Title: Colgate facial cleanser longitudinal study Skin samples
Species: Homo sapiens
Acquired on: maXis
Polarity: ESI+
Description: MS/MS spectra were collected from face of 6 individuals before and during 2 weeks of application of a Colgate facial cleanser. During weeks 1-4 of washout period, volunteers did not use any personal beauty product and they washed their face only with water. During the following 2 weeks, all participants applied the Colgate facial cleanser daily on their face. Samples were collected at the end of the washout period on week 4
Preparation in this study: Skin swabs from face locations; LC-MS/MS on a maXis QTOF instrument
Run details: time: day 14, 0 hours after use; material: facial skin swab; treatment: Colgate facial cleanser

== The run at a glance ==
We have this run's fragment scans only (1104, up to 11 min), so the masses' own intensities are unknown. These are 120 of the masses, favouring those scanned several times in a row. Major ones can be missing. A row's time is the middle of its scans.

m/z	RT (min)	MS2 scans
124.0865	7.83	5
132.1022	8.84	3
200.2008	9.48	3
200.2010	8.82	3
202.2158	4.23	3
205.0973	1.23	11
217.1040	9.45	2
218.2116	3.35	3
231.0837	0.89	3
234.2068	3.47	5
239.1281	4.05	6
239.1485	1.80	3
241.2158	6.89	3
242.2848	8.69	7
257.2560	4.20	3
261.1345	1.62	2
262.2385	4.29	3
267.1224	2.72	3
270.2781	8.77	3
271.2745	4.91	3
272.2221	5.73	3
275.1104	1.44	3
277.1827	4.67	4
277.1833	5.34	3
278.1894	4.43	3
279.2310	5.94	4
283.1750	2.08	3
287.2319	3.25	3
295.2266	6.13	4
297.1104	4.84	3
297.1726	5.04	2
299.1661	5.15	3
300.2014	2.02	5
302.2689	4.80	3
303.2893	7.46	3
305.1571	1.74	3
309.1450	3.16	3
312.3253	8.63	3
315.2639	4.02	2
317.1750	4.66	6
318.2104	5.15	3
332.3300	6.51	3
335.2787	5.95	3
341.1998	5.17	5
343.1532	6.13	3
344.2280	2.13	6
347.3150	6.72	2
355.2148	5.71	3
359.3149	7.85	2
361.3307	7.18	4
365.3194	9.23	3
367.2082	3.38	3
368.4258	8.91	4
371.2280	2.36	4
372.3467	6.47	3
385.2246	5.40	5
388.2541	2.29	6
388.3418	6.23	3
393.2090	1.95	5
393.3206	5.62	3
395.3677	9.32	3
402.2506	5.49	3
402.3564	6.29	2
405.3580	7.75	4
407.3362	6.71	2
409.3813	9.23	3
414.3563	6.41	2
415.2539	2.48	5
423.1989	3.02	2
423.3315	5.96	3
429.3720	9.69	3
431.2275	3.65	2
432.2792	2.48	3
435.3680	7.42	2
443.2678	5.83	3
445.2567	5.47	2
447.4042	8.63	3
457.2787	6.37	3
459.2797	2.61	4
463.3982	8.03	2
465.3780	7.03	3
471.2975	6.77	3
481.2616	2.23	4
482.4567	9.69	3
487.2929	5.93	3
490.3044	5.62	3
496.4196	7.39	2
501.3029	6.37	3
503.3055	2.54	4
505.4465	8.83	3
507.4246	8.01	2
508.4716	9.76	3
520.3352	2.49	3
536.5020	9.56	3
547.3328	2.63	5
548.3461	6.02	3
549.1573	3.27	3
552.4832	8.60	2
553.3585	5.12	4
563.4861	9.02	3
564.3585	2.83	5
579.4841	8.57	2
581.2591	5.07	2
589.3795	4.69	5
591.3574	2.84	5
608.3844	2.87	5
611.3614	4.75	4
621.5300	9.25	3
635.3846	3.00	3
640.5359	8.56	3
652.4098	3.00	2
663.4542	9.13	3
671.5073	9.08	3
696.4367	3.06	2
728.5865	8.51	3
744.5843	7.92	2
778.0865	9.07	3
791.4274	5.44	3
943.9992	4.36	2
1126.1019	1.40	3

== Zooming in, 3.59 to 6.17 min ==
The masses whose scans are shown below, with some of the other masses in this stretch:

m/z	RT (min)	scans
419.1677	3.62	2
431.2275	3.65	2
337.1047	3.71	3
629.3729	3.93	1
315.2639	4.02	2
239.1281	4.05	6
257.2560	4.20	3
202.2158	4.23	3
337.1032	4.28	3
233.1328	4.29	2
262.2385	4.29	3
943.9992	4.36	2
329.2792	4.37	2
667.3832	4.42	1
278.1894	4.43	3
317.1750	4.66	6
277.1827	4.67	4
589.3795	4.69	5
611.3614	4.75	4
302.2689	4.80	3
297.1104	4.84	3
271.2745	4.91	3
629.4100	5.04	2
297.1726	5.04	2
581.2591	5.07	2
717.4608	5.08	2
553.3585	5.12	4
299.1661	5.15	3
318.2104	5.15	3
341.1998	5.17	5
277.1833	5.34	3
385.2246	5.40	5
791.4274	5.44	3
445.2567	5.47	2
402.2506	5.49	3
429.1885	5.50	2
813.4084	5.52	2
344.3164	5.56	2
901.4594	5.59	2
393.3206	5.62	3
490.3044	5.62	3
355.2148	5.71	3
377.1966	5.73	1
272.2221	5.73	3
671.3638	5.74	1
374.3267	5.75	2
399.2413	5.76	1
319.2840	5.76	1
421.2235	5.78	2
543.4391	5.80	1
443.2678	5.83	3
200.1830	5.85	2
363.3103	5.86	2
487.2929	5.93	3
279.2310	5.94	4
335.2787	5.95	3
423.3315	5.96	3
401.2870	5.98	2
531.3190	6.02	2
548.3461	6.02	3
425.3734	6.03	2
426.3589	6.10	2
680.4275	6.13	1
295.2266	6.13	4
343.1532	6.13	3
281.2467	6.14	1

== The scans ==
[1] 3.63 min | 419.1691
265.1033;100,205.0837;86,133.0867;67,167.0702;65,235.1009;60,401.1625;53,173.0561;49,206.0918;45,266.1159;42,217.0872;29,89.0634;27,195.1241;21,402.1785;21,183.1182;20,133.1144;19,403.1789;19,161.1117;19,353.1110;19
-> The ion is C22H27O8+. A better scan would help confirm this. Some main peaks are unassigned, so the spectrum may be mixed.

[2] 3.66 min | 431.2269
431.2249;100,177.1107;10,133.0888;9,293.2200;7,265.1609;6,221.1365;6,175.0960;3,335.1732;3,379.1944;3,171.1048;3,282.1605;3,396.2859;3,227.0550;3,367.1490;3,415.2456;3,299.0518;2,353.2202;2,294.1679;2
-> Best ion formula, uncertain: C19H36NaO9+. Another ion of the same compound would help confirm this.

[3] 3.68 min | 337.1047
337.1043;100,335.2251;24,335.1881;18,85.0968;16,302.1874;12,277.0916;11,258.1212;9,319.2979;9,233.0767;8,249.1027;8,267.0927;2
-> Best ion formula, uncertain: C18H18NaO5+. Another ion of the same compound would help confirm this.

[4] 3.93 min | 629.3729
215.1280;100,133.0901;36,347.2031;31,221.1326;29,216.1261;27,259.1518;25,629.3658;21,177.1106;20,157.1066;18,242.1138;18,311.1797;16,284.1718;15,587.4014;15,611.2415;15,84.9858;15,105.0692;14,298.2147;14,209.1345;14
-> Best ion formula, uncertain: C29H57O14+. Another ion of the same compound would help confirm this. Estimated probability 0.68.
Peaks:
  629.3658: C29H57O14+ (precursor)
  347.2031: C17H31O7+
  311.1797: C24H23+
  259.1518: C13H23O5+
  221.1326: C17H17+
  215.1280: C11H19O4+
  177.1106: C8H17O4+
  105.0692: C8H9+

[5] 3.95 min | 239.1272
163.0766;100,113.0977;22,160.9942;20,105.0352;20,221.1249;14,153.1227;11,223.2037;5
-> The ion is C13H19O4+. A better scan would help confirm this.

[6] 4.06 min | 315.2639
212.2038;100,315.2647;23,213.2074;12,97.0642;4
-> Best ion formula, uncertain: C17H35N2O3+. A better scan would help confirm this. Some main peaks are unassigned, so the spectrum may be mixed.

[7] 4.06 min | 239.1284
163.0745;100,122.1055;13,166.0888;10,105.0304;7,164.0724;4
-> Likely formula C13H18O4 ([M+H]+, ion C13H19O4+). Estimated probability 0.92. Likely class: Benzene and substituted derivatives. A better scan would help confirm this.
Peaks:
  163.0745: C10H11O2+ loss of C3H8O2

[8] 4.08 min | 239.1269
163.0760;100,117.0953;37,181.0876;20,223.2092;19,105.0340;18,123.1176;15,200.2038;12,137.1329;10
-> Likely formula C13H18O4 ([M+H]+, ion C13H19O4+). Estimated probability 0.86. Likely class: Benzene and substituted derivatives.
Candidates for C13H18O4 [M+H]+, with the chance of each:
  0.36 1-(2-hydroxypropoxy)propan-2-yl benzoate, CC(O)COCC(C)OC(=O)c1ccccc1
  0.07 1-(1-hydroxypropan-2-yloxy)propan-2-yl benzoate, CC(CO)OCC(C)OC(=O)c1ccccc1
  0.57 something else
Peaks:
  163.0760: C10H11O2+ loss of C3H8O2
  137.1329: C10H17+
  123.1176: C9H15+
  105.0340: C7H5O+

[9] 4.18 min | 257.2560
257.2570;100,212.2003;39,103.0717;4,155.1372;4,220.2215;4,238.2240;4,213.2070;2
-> Tentatively N-[3-(dimethylamino)propyl]decanamide, CCCCCCCCCC(=O)NCCCN(C)C (C15H32N2O, [M+H]+). A better scan would help confirm this. Estimated probability 0.61.
Candidates for C15H32N2O [M+H]+, with the chance of each:
  0.61 N-[3-(dimethylamino)propyl]decanamide, CCCCCCCCCC(=O)NCCCN(C)C
  0.39 something else
Peaks:
  257.2570: C15H33N2O+ (precursor)
  212.2003: C13H26NO+ loss of C2H7N

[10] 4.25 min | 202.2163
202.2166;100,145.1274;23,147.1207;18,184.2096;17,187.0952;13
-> Best ion formula, uncertain: C12H28NO+.

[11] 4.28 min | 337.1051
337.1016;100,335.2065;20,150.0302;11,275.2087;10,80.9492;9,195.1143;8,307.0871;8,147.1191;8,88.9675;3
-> Best ion formula, uncertain: C18H18NaO5+. Another ion of the same compound would help confirm this.

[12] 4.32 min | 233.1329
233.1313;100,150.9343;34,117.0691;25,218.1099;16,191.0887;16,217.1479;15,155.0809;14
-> The ion is C18H17+. A better scan would help confirm this.

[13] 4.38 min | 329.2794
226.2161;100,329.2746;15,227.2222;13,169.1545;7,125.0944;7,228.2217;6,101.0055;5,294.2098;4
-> Likely formula C18H36N2O3 ([M+H]+, ion C18H37N2O3+). A better scan would help confirm this. Estimated probability 0.75.
Peaks:
  226.2161: C14H28NO+

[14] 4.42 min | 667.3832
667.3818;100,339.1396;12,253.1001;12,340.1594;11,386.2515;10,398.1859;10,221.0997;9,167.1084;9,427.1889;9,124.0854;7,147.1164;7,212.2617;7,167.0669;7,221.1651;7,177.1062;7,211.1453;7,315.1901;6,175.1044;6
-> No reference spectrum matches. No confident formula. Fragments with one fitting formula: 147.1164 C11H15+.

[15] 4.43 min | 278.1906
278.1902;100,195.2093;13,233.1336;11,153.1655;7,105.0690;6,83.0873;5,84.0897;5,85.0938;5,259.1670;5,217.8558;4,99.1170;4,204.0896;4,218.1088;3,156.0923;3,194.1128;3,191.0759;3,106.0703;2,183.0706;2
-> The ion is C20H24N+. A better scan would help confirm this.

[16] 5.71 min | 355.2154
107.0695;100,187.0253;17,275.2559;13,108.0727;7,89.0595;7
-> Likely 2-(2-dodecoxyethoxy)ethyl hydrogen sulfate, CCCCCCCCCCCCOCCOCCOS(=O)(=O)O or a close isomer (C16H34O6S, [M+H]+). Estimated probability 0.76. Likely class: Organic sulfuric acids and derivatives.
Peaks:
  275.2559: C16H35O3+ loss of SO3
  187.0253: C4H11O6S+
  107.0695: C4H11O3+
  89.0595: C4H9O2+

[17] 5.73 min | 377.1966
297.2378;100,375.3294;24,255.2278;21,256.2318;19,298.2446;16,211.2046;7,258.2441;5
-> Appears at about the same time as scan 16, and the two masses fit one molecule, C16H34O6S, as [M+H]+ there and [M+Na]+ here. So this ion is probably C16H34NaO6S+.
Candidates for C16H34O6S [M+Na]+, with the chance of each:
  0.39 2-(2-dodecoxyethoxy)ethyl hydrogen sulfate, CCCCCCCCCCCCOCCOCCOS(=O)(=O)O
  0.61 something else
Peaks:
  297.2378: C16H34NaO3+ loss of SO3
  211.2046: C14H27O+

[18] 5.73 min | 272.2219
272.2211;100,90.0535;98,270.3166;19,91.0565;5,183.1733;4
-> [M+H]+ of C15H29NO3; a weak lead is N-Dodecanoyl-N-methylglycine, CCCCCCCCCCCC(=O)N(C)CC(=O)O or something close to it. Estimated probability 0.67. Likely class: Carboxylic acids and derivatives.
Peaks:
  272.2211: C15H30NO3+ (precursor)
  183.1733: C12H23O+ loss of C3H7NO2
  90.0535: C3H8NO2+

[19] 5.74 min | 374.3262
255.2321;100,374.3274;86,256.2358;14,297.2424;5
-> Best ion formula, uncertain: C21H44NO4+. A better scan would help confirm this. Estimated probability 0.88.
Peaks:
  374.3274: C21H44NO4+ (precursor)
  297.2424: C18H33O3+
  255.2321: C16H31O2+

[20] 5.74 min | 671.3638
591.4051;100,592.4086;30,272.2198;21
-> Likely formula C29H60O13S ([M+Na]+, ion C29H60NaO13S+). Estimated probability 0.78. Likely class: Organic sulfuric acids and derivatives. Another ion of the same compound would help confirm this.
Peaks:
  591.4051: C29H60NaO10+ loss of SO3

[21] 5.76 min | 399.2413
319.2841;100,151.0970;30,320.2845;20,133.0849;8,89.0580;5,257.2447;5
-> Likely formula C18H38O7S ([M+H]+, ion C18H39O7S+). Estimated probability 0.89. Likely class: Organic sulfuric acids and derivatives. A better scan would help confirm this.
Candidates for C18H38O7S [M+H]+, with the chance of each:
  0.40 2-[2-(2-dodecoxyethoxy)ethoxy]ethyl hydrogen sulfate, CCCCCCCCCCCCOCCOCCOCCOS(=O)(=O)O
  0.60 something else
Peaks:
  319.2841: C18H39O4+ loss of SO3
  151.0970: C6H15O4+
  133.0849: C6H13O3+

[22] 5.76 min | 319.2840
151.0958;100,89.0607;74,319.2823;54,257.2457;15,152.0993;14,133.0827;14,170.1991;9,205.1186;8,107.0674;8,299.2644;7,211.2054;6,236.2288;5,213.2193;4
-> Likely formula C18H38O4 ([M+H]+, ion C18H39O4+). A better scan would help confirm this. Estimated probability 0.87.
Candidates for C18H38O4 [M+H]+, with the chance of each:
  0.14 Triethylene Glycol Monododecyl Ether, CCCCCCCCCCCCOCCOCCOCCO
  0.86 something else
Peaks:
  319.2823: C18H39O4+ (precursor)
  257.2457: C16H33O2+ loss of C2H6O2
  213.2193: C14H29O+
  151.0958: C6H15O4+

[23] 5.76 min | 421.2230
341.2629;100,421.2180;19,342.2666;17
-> Comes out with scan 21, and together they fit one molecule, C18H38O7S, as [M+H]+ there and [M+Na]+ here. Likely 2-[2-(2-dodecoxyethoxy)ethoxy]ethyl hydrogen sulfate, CCCCCCCCCCCCOCCOCCOCCOS(=O)(=O)O or a close isomer (C18H38O7S, [M+Na]+). Estimated probability 0.73.
Peaks:
  421.2180: C18H38NaO7S+ (precursor)
  341.2629: C18H38NaO4+ loss of SO3

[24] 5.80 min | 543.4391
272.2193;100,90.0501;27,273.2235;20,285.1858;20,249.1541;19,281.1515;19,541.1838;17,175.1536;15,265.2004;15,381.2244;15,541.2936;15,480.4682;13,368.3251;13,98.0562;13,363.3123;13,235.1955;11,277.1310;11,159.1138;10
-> Elutes with scan 18, and together they fit one molecule, C15H29NO3, as [M+H]+ there and [2M+H]+ here. The ion is then C30H59N2O6+.

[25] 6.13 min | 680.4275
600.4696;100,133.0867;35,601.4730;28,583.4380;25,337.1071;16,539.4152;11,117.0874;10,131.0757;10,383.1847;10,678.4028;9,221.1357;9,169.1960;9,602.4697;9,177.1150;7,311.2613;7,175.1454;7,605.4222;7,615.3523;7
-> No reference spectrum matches. No confident formula. Mass differences fit SO3 to 600.4696. Fragments with one fitting formula: 169.1960 C12H25+.

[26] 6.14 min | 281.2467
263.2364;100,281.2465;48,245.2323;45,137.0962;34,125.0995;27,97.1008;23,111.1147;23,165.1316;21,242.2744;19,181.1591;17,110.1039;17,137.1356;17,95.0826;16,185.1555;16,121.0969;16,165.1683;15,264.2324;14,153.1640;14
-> A weak lead: FA 18:2, C18H32O2, [M+H]+. Some main peaks are unassigned, so the spectrum may be mixed.

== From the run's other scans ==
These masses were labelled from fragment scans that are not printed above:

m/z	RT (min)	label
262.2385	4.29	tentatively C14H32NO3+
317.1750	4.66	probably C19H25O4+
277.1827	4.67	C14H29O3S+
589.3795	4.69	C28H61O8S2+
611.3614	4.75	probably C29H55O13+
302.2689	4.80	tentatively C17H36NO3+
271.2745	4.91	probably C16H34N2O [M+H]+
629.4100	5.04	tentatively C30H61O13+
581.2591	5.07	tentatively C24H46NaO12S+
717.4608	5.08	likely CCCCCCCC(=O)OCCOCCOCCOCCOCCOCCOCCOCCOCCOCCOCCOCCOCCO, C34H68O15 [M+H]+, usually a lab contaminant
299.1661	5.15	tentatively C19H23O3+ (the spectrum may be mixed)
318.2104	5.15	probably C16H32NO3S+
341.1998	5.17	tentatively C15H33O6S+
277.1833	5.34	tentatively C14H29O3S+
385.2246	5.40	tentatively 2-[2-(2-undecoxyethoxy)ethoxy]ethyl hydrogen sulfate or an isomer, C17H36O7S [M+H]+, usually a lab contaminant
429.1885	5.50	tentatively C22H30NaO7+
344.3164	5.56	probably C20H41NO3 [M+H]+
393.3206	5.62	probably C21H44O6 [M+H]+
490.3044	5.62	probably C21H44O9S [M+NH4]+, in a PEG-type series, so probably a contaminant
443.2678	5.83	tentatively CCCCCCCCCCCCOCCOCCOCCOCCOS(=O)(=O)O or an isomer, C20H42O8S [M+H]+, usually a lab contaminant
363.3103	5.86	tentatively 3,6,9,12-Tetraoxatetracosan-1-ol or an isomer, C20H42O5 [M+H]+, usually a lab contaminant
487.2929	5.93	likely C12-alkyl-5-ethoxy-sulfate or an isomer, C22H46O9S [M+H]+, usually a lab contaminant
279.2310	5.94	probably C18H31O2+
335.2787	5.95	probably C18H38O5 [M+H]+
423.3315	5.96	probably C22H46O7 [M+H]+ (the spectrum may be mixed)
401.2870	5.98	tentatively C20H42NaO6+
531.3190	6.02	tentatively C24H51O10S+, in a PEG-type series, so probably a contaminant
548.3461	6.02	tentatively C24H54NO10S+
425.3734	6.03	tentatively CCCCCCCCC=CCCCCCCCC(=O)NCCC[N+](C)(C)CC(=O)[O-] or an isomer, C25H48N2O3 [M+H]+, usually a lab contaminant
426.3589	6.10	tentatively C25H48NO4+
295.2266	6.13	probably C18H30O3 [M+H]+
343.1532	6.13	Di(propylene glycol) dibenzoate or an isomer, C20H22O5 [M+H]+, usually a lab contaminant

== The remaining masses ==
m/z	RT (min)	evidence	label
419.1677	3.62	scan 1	probably C22H27O8+ (the spectrum may be mixed)
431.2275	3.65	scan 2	tentatively C19H36NaO9+, in a PEG-type series, so probably a contaminant
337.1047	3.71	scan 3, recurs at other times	tentatively C18H18NaO5+ (perhaps background, or a peak's tail)
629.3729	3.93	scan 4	tentatively C29H57O14+
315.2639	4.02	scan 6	tentatively C17H35N2O3+ (the spectrum may be mixed)
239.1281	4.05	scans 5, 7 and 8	probably C13H18O4 [M+H]+
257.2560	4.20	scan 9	tentatively N-[3-(dimethylamino)propyl]decanamide, C15H32N2O [M+H]+, usually a lab contaminant
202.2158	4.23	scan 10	tentatively C12H28NO+
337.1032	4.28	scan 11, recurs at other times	tentatively C18H18NaO5+ (perhaps background, or a peak's tail)
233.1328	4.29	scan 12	probably C18H17+
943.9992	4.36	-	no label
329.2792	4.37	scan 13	probably C18H36N2O3 [M+H]+
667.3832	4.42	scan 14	no label
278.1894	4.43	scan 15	probably C20H24N+
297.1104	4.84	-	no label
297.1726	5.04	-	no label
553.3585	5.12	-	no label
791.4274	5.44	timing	probably [2M+Na]+ of the molecule that gives 385.2246 (C17H36O7S), usually a lab contaminant
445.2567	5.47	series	likely a PEG-type polymer or detergent, one of a series 44.026 Da apart in neutral mass
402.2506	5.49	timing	probably [M+NH4]+ of the molecule that gives 385.2246 (C17H36O7S), usually a lab contaminant
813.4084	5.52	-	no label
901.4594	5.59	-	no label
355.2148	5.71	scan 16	likely 2-(2-dodecoxyethoxy)ethyl hydrogen sulfate or an isomer, C16H34O6S [M+H]+, usually a lab contaminant
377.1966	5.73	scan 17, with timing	probably [M+Na]+ of the molecule that gives 355.2148 (likely 2-(2-dodecoxyethoxy)ethyl hydrogen sulfate or an isomer), usually a lab contaminant
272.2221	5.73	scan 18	tentatively N-Dodecanoyl-N-methylglycine or an isomer, C15H29NO3 [M+H]+, usually a lab contaminant
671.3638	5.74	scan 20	probably C29H60O13S [M+Na]+
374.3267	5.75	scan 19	tentatively C21H44NO4+
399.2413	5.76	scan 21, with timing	probably [M+H]+ of the molecule that gives 421.2235 (C18H38O7S), usually a lab contaminant
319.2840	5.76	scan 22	probably C18H38O4 [M+H]+
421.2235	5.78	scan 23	likely 2-[2-(2-dodecoxyethoxy)ethoxy]ethyl hydrogen sulfate or an isomer, C18H38O7S [M+Na]+, usually a lab contaminant
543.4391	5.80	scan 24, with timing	probably [2M+H]+ of the molecule that gives 272.2221 (tentatively N-Dodecanoyl-N-methylglycine or an isomer), usually a lab contaminant
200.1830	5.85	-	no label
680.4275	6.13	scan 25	no label
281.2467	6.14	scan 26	tentatively FA 18:2, C18H32O2 [M+H]+ (the spectrum may be mixed)

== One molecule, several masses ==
- At 5.40 min, 3 masses probably come from one molecule, tentatively 2-[2-(2-undecoxyethoxy)ethoxy]ethyl hydrogen sulfate or an isomer (C17H36O7S), usually a lab contaminant: 385.2246 [M+H]+, 402.2506 [M+NH4]+ and 791.4274 [2M+Na]+.
- At 5.71 min, 2 masses probably come from one molecule, likely 2-(2-dodecoxyethoxy)ethyl hydrogen sulfate or an isomer (C16H34O6S), usually a lab contaminant: 355.2148 [M+H]+ and 377.1966 [M+Na]+.
- At 5.73 min, 2 masses probably come from one molecule, tentatively N-Dodecanoyl-N-methylglycine or an isomer (C15H29NO3), usually a lab contaminant: 272.2221 [M+H]+ and 543.4391 [2M+H]+.
- At 5.78 min, 2 masses probably come from one molecule, likely 2-[2-(2-dodecoxyethoxy)ethoxy]ethyl hydrogen sulfate or an isomer (C18H38O7S), usually a lab contaminant: 421.2235 [M+Na]+ and 399.2413 [M+H]+.